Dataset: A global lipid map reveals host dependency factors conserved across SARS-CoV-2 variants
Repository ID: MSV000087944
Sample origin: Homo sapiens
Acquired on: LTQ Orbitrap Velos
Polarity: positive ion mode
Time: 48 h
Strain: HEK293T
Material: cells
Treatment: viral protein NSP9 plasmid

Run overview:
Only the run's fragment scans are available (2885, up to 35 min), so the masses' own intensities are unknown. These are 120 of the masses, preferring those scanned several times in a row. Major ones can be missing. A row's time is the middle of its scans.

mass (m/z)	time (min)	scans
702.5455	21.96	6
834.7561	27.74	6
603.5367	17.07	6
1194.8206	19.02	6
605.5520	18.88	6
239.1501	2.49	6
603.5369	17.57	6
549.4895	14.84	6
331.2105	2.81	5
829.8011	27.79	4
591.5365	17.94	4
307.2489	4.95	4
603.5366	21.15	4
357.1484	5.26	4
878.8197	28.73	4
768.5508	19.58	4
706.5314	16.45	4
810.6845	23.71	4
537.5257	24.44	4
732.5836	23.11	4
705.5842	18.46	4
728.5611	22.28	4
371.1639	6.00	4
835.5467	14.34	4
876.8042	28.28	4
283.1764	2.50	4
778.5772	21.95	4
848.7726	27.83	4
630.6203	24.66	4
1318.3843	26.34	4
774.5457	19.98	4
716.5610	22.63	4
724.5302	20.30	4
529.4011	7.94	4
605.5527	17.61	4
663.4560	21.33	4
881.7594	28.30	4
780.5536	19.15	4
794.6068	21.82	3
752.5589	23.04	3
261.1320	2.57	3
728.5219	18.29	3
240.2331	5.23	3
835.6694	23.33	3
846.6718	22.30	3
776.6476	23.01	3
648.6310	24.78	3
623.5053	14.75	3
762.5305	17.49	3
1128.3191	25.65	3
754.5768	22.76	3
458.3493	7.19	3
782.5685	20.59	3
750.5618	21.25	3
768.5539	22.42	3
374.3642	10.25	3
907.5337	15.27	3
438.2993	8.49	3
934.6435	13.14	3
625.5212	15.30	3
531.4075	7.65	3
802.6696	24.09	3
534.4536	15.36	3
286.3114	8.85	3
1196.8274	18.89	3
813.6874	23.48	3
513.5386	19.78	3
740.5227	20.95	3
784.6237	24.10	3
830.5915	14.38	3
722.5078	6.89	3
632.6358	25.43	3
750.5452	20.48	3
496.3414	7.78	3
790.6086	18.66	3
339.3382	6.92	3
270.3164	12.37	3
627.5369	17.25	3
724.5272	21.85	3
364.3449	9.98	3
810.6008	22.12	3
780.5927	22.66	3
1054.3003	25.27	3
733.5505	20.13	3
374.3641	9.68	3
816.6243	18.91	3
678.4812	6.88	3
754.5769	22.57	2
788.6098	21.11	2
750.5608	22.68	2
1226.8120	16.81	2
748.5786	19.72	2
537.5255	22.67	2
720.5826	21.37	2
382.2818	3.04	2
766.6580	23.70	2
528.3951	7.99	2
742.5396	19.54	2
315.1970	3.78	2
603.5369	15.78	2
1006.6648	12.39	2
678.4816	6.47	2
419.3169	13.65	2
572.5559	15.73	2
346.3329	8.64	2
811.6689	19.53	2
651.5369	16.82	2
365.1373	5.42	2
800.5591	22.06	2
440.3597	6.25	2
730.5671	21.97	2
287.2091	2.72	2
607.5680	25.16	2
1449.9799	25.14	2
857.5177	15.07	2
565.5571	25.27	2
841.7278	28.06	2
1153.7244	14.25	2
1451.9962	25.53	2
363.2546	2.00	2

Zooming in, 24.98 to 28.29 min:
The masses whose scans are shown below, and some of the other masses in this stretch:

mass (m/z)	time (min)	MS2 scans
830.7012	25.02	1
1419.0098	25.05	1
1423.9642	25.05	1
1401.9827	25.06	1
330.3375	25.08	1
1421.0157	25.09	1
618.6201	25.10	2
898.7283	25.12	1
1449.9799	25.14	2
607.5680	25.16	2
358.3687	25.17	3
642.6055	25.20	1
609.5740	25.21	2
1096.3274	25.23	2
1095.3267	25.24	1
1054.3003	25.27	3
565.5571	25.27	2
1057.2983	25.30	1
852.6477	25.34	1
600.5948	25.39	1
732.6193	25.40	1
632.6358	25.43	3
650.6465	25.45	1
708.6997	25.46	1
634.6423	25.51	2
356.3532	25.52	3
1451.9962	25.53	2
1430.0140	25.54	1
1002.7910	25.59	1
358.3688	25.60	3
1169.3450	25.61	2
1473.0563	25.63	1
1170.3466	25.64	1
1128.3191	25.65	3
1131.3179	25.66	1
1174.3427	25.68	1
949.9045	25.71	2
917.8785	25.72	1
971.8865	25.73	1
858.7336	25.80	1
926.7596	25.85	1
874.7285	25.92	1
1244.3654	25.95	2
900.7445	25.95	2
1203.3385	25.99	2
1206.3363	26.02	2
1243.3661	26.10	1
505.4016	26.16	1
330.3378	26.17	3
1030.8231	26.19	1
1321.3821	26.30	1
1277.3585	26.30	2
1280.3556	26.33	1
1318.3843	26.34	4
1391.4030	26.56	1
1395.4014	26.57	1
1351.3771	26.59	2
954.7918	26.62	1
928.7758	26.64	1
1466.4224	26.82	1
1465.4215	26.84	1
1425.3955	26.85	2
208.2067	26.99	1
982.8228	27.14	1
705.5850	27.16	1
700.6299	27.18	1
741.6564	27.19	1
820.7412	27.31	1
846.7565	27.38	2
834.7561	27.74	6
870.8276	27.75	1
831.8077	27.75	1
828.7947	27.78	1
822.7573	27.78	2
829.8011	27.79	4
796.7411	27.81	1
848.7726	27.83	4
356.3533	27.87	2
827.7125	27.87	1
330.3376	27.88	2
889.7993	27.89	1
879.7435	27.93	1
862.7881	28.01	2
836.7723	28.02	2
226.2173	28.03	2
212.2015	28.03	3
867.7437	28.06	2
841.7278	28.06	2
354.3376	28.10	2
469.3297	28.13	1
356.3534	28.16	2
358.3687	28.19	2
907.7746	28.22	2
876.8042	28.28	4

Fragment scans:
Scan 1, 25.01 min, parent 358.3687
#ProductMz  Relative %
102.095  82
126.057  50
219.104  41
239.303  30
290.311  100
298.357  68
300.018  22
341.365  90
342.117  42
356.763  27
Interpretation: Composition C22H48NO2+; not identified further. This scan alone may not settle the call. Some main peaks are unassigned, so the spectrum may be mixed.

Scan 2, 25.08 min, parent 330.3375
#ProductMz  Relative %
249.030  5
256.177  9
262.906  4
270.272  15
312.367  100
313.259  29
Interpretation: Ion formula probably C20H44NO2+. Some main peaks are unassigned, so the spectrum may be mixed.

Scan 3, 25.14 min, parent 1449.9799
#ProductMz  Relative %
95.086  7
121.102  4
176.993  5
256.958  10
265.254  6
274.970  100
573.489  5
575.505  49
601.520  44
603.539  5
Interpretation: Ion formula probably C79H144NaO17P2+.
Assigned peaks:
- 95.086 C7H11+
- 121.102 C9H13+
- 176.993 C3H7NaO5P+
- 265.254 C18H33O+
- 274.970 C3H10NaO9P2+

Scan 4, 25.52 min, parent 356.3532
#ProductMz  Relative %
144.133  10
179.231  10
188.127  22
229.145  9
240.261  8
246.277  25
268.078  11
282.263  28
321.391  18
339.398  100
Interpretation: Composition C22H46NO2+; not identified further. This scan alone may not settle the call. Some main peaks are unassigned, so the spectrum may be mixed.

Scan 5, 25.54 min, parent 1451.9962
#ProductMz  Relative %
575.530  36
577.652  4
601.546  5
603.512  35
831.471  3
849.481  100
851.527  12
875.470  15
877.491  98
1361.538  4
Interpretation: Ion formula probably C79H146NaO17P2+. This scan alone may not settle the call. Some main peaks are unassigned, so the spectrum may be mixed.

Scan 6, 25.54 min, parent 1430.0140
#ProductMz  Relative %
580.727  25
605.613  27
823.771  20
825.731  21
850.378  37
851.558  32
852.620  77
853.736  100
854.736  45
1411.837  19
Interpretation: Ion formula probably C79H147O17P2+. Another ion of the same compound would help confirm this.

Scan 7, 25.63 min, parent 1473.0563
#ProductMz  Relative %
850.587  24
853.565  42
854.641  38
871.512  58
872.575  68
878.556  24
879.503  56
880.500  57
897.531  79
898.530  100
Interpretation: Ion formula probably C81H152NO17P2+. This scan alone may not settle the call. Some main peaks are unassigned, so the spectrum may be mixed.

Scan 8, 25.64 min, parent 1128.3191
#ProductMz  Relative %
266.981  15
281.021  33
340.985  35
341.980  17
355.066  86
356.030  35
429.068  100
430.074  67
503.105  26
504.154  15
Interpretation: Likely siloxane background ion. This scan alone may not settle the call.

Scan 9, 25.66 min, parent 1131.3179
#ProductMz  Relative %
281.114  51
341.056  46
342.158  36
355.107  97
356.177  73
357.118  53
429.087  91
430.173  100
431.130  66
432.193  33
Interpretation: Likely siloxane background ion. This scan alone may not settle the call.

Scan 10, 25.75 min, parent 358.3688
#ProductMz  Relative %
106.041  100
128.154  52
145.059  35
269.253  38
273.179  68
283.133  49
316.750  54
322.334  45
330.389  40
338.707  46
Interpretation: Ion formula probably C22H48NO2+. This scan alone may not settle the call. Some main peaks are unassigned, so the spectrum may be mixed.

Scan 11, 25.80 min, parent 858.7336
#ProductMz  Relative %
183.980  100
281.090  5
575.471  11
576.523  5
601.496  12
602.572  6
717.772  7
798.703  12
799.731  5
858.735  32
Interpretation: Ion formula probably C50H101NO7P+. This scan alone may not settle the call.

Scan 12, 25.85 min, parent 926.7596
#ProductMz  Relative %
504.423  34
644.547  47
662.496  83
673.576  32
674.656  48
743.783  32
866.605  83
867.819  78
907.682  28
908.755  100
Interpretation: Ion formula probably C54H105NO8P+. Another ion of the same compound would help confirm this.

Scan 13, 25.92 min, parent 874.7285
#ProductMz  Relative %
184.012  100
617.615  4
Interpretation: Composition C50H101NO8P+; not identified further. This scan alone may not settle the call.

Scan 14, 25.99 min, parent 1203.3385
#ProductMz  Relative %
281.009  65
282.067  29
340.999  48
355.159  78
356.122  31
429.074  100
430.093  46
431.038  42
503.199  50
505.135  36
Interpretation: Likely siloxane background ion. This scan alone may not settle the call.

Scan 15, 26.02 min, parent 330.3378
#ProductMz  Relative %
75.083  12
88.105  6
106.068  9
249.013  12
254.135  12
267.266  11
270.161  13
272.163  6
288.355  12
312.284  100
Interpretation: Ion formula probably C20H44NO2+. Some main peaks are unassigned, so the spectrum may be mixed.

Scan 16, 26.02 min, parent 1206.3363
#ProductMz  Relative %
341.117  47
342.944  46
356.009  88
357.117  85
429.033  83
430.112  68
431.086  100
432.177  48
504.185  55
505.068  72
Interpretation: Likely siloxane background ion. This scan alone may not settle the call.

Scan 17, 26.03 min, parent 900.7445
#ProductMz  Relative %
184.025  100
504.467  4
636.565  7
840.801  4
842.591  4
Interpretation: Tentatively the lipid PC 44:1 (C52H103NO8P, [M]+).
Assigned peaks:
- 184.025 C7H6NO5+

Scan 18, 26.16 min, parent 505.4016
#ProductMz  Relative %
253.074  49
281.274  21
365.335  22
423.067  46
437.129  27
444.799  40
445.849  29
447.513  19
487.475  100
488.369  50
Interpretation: Ion formula probably C30H53N2O4+. This scan alone may not settle the call. Some main peaks are unassigned, so the spectrum may be mixed.

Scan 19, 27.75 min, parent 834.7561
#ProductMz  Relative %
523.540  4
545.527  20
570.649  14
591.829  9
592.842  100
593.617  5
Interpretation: Composition C52H100NO6+; not identified further. This scan alone may not settle the call. Some main peaks are unassigned, so the spectrum may be mixed.

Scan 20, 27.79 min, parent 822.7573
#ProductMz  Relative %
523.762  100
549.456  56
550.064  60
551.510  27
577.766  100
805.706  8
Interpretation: Ion formula probably C51H100NO6+. Some main peaks are unassigned, so the spectrum may be mixed.

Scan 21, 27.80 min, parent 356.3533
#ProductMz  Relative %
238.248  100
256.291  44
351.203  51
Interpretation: Ion formula probably C22H46NO2+.

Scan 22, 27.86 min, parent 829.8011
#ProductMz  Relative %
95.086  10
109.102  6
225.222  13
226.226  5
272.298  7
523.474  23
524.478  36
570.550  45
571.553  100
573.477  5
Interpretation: By mass alone: 109.102 C8H13+, 95.086 C7H11+. No formula scored well. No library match.

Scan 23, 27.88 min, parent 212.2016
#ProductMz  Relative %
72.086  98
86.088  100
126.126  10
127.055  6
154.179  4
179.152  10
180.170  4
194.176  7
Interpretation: Ion formula probably C13H26NO+. Some main peaks are unassigned, so the spectrum may be mixed.

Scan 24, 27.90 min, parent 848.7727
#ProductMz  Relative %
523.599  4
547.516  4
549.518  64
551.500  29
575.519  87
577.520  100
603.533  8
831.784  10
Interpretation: Ion formula probably C53H102NO6+.

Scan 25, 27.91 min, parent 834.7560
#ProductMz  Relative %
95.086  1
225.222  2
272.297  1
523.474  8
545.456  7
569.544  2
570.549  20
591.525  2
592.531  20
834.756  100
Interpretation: Ion formula probably C52H100NO6+. This scan alone may not settle the call.
Assigned peaks:
- 95.086 C7H11+
- 225.222 C15H29O+
- 523.474 C33H63O4+
- 570.549 C35H72NO4+
- 591.525 C37H69NO4+•
- 592.531 C37H70NO4+
- 834.756 C52H100NO6+ precursor

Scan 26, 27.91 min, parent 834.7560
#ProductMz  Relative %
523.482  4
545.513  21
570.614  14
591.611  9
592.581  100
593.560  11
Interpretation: Ion formula probably C52H100NO6+. This scan alone may not settle the call.
Assigned peaks:
- 591.611 C40H79O2+

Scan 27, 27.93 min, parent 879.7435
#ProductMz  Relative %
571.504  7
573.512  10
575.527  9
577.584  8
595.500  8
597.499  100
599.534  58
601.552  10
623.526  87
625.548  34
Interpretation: Ion formula probably C55H100NaO6+. This scan alone may not settle the call.

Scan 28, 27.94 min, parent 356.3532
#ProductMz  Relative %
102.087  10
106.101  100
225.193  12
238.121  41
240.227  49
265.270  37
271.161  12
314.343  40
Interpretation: Ion C22H46NO2+, likely [M+H]+ of C22H45NO2; structure open. Some main peaks are unassigned, so the spectrum may be mixed.

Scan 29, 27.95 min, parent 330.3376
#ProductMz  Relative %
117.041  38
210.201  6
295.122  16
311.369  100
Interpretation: Ion formula probably C20H44NO2+. Some main peaks are unassigned, so the spectrum may be mixed.

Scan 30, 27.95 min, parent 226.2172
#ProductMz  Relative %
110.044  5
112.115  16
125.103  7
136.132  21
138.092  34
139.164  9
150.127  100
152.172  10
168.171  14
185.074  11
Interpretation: Ion formula probably C14H28NO+. This scan alone may not settle the call. Some main peaks are unassigned, so the spectrum may be mixed.

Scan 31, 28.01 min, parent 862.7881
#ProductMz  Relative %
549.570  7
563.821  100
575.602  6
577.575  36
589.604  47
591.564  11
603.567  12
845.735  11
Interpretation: Ion formula probably C54H104NO6+. This scan alone may not settle the call. Some main peaks are unassigned, so the spectrum may be mixed.

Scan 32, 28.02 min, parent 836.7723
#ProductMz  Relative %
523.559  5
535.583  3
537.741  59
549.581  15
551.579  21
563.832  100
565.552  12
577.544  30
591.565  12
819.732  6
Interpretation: Ion formula probably C52H102NO6+. This scan alone may not settle the call. Some main peaks are unassigned, so the spectrum may be mixed.

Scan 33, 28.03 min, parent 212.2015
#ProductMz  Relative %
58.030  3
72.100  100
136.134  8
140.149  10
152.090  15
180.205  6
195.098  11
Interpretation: Ion formula probably C13H26NO+. This scan alone may not settle the call. Some main peaks are unassigned, so the spectrum may be mixed.

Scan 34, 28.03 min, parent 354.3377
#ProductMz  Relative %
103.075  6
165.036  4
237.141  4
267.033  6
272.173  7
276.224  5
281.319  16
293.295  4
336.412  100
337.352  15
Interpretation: Ion formula probably C22H44NO2+. This scan alone may not settle the call. Some main peaks are unassigned, so the spectrum may be mixed.

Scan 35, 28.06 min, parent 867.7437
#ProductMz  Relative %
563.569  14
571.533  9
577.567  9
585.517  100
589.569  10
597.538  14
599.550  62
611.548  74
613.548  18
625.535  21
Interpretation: Composition C54H100NaO6+; not identified further. This scan alone may not settle the call.

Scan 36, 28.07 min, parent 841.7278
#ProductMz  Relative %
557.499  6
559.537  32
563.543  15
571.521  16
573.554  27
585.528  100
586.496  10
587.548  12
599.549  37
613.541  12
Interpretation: Composition C52H98NaO6+; not identified further. This scan alone may not settle the call.

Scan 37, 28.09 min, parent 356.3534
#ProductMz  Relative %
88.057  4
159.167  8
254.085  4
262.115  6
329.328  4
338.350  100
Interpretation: Ion formula probably C22H46NO2+. Some main peaks are unassigned, so the spectrum may be mixed.

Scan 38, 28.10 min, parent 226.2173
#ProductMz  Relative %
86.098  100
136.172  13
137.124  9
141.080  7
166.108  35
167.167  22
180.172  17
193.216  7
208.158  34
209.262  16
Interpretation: Ion formula probably C14H28NO+. This scan alone may not settle the call.
Assigned peaks:
- 86.098 C5H12N+

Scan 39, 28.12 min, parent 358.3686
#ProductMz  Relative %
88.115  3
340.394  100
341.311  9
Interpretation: Composition C22H48NO2+; not identified further. This scan alone may not settle the call. Some main peaks are unassigned, so the spectrum may be mixed.

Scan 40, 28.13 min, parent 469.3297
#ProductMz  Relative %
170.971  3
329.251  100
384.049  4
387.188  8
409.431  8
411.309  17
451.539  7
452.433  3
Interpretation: Ion formula probably C28H46NaO4+. This scan alone may not settle the call.

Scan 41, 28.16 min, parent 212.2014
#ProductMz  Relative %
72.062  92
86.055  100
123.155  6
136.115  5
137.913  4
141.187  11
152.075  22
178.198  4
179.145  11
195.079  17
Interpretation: Ion formula probably C13H26NO+. This scan alone may not settle the call. Some main peaks are unassigned, so the spectrum may be mixed.

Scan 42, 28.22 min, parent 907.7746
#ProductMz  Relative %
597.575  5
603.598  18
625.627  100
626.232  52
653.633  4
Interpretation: Ion C57H104NaO6+, likely [M+Na]+ of C57H104O6; structure open. This scan alone may not settle the call.
Assigned peaks:
- 625.627 C42H82NaO+

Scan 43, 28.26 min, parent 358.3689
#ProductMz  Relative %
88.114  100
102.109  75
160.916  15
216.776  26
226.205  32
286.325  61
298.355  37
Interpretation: Ion formula probably C22H48NO2+.

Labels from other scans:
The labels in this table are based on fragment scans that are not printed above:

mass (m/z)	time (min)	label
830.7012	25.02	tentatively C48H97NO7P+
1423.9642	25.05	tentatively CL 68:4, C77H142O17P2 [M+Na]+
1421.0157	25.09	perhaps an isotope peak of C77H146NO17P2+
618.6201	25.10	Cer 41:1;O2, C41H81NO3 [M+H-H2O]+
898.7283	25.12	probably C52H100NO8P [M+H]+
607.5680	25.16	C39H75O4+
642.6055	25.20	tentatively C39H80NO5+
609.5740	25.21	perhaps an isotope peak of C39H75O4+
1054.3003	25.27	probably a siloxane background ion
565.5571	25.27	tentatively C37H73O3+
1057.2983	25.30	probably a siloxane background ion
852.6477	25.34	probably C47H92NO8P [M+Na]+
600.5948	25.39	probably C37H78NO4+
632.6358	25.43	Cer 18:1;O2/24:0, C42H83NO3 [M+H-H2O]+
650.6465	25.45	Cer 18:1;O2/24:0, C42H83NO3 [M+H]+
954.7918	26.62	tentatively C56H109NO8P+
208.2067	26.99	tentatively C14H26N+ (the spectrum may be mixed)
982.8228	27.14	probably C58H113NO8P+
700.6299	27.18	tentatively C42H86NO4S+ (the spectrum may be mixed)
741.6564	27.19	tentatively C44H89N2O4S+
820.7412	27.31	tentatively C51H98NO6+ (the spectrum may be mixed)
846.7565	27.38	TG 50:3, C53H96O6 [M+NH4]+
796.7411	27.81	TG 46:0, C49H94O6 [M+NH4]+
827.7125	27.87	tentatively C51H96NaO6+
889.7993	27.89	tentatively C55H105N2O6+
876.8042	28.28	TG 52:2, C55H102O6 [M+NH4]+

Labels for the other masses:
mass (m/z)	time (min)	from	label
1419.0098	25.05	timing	probably [M+NH4]+ of the molecule that gives 1423.9642 (tentatively CL 68:4)
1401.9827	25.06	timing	probably [M+H]+ of the molecule that gives 1423.9642 (tentatively CL 68:4)
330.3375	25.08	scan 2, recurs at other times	tentatively C20H44NO2+ (the spectrum may be mixed) (perhaps background, or a peak's tail)
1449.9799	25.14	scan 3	tentatively C79H144NaO17P2+
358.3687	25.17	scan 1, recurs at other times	probably C22H48NO2+ (the spectrum may be mixed) (perhaps background, or a peak's tail)
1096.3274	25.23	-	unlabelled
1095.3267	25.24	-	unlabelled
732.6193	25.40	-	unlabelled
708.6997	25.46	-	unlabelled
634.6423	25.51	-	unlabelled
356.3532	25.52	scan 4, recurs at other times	probably C22H46NO2+ (the spectrum may be mixed) (perhaps background, or a peak's tail)
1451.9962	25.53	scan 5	tentatively C79H146NaO17P2+ (the spectrum may be mixed)
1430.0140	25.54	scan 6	tentatively C79H147O17P2+
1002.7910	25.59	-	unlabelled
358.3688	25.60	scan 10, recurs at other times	tentatively C22H48NO2+ (the spectrum may be mixed) (perhaps background, or a peak's tail)
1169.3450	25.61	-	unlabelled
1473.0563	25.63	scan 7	tentatively C81H152NO17P2+ (the spectrum may be mixed)
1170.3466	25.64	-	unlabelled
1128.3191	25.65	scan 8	probably a siloxane background ion
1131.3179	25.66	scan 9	probably a siloxane background ion
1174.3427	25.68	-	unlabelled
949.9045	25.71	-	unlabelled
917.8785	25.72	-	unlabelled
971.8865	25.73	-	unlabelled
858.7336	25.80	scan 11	tentatively C50H101NO7P+
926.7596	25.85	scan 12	tentatively C54H105NO8P+
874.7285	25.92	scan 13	probably C50H101NO8P+
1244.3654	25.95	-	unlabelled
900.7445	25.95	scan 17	tentatively PC 44:1, C52H103NO8P [M]+
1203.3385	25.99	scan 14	probably a siloxane background ion
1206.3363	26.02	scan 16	probably a siloxane background ion
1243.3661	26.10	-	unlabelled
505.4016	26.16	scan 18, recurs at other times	tentatively C30H53N2O4+ (the spectrum may be mixed) (perhaps background, or a peak's tail)
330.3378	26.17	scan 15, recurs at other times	tentatively C20H44NO2+ (the spectrum may be mixed) (perhaps background, or a peak's tail)
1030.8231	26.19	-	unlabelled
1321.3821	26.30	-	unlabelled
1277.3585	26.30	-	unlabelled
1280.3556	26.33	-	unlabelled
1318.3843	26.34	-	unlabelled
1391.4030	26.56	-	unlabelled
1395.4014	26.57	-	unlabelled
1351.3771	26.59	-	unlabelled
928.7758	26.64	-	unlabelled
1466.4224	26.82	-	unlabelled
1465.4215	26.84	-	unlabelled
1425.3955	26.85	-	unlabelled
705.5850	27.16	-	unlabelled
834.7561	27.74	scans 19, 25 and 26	probably C52H100NO6+ (the spectrum may be mixed)
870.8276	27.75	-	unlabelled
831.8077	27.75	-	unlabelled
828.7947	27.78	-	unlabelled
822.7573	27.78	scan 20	tentatively C51H100NO6+ (the spectrum may be mixed)
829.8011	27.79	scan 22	unlabelled
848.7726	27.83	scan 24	tentatively C53H102NO6+
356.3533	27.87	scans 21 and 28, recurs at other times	probably C22H45NO2 [M+H]+ (the spectrum may be mixed) (perhaps background, or a peak's tail)
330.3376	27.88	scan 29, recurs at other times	tentatively C20H44NO2+ (the spectrum may be mixed) (perhaps background, or a peak's tail)
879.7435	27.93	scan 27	tentatively C55H100NaO6+
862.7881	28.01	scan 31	tentatively C54H104NO6+ (the spectrum may be mixed)
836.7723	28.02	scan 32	tentatively C52H102NO6+ (the spectrum may be mixed)
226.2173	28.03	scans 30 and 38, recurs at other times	tentatively C14H28NO+ (the spectrum may be mixed) (perhaps background, or a peak's tail)
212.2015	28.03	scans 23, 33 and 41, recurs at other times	tentatively C13H26NO+ (the spectrum may be mixed) (perhaps background, or a peak's tail)
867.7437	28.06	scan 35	probably C54H100NaO6+
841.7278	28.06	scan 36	probably C52H98NaO6+
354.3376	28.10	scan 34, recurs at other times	tentatively C22H44NO2+ (the spectrum may be mixed) (perhaps background, or a peak's tail)
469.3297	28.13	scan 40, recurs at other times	tentatively C28H46NaO4+ (perhaps background, or a peak's tail)
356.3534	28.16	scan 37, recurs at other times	tentatively C22H46NO2+ (the spectrum may be mixed) (perhaps background, or a peak's tail)
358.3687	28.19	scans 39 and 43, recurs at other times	probably C22H48NO2+ (the spectrum may be mixed) (perhaps background, or a peak's tail)
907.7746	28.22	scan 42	probably C57H104O6 [M+Na]+

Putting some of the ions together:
- At 25.05 min, 3 masses probably come from one molecule, tentatively CL 68:4 (C77H142O17P2): 1423.9642 [M+Na]+, 1401.9827 [M+H]+ and 1419.0098 [M+NH4]+.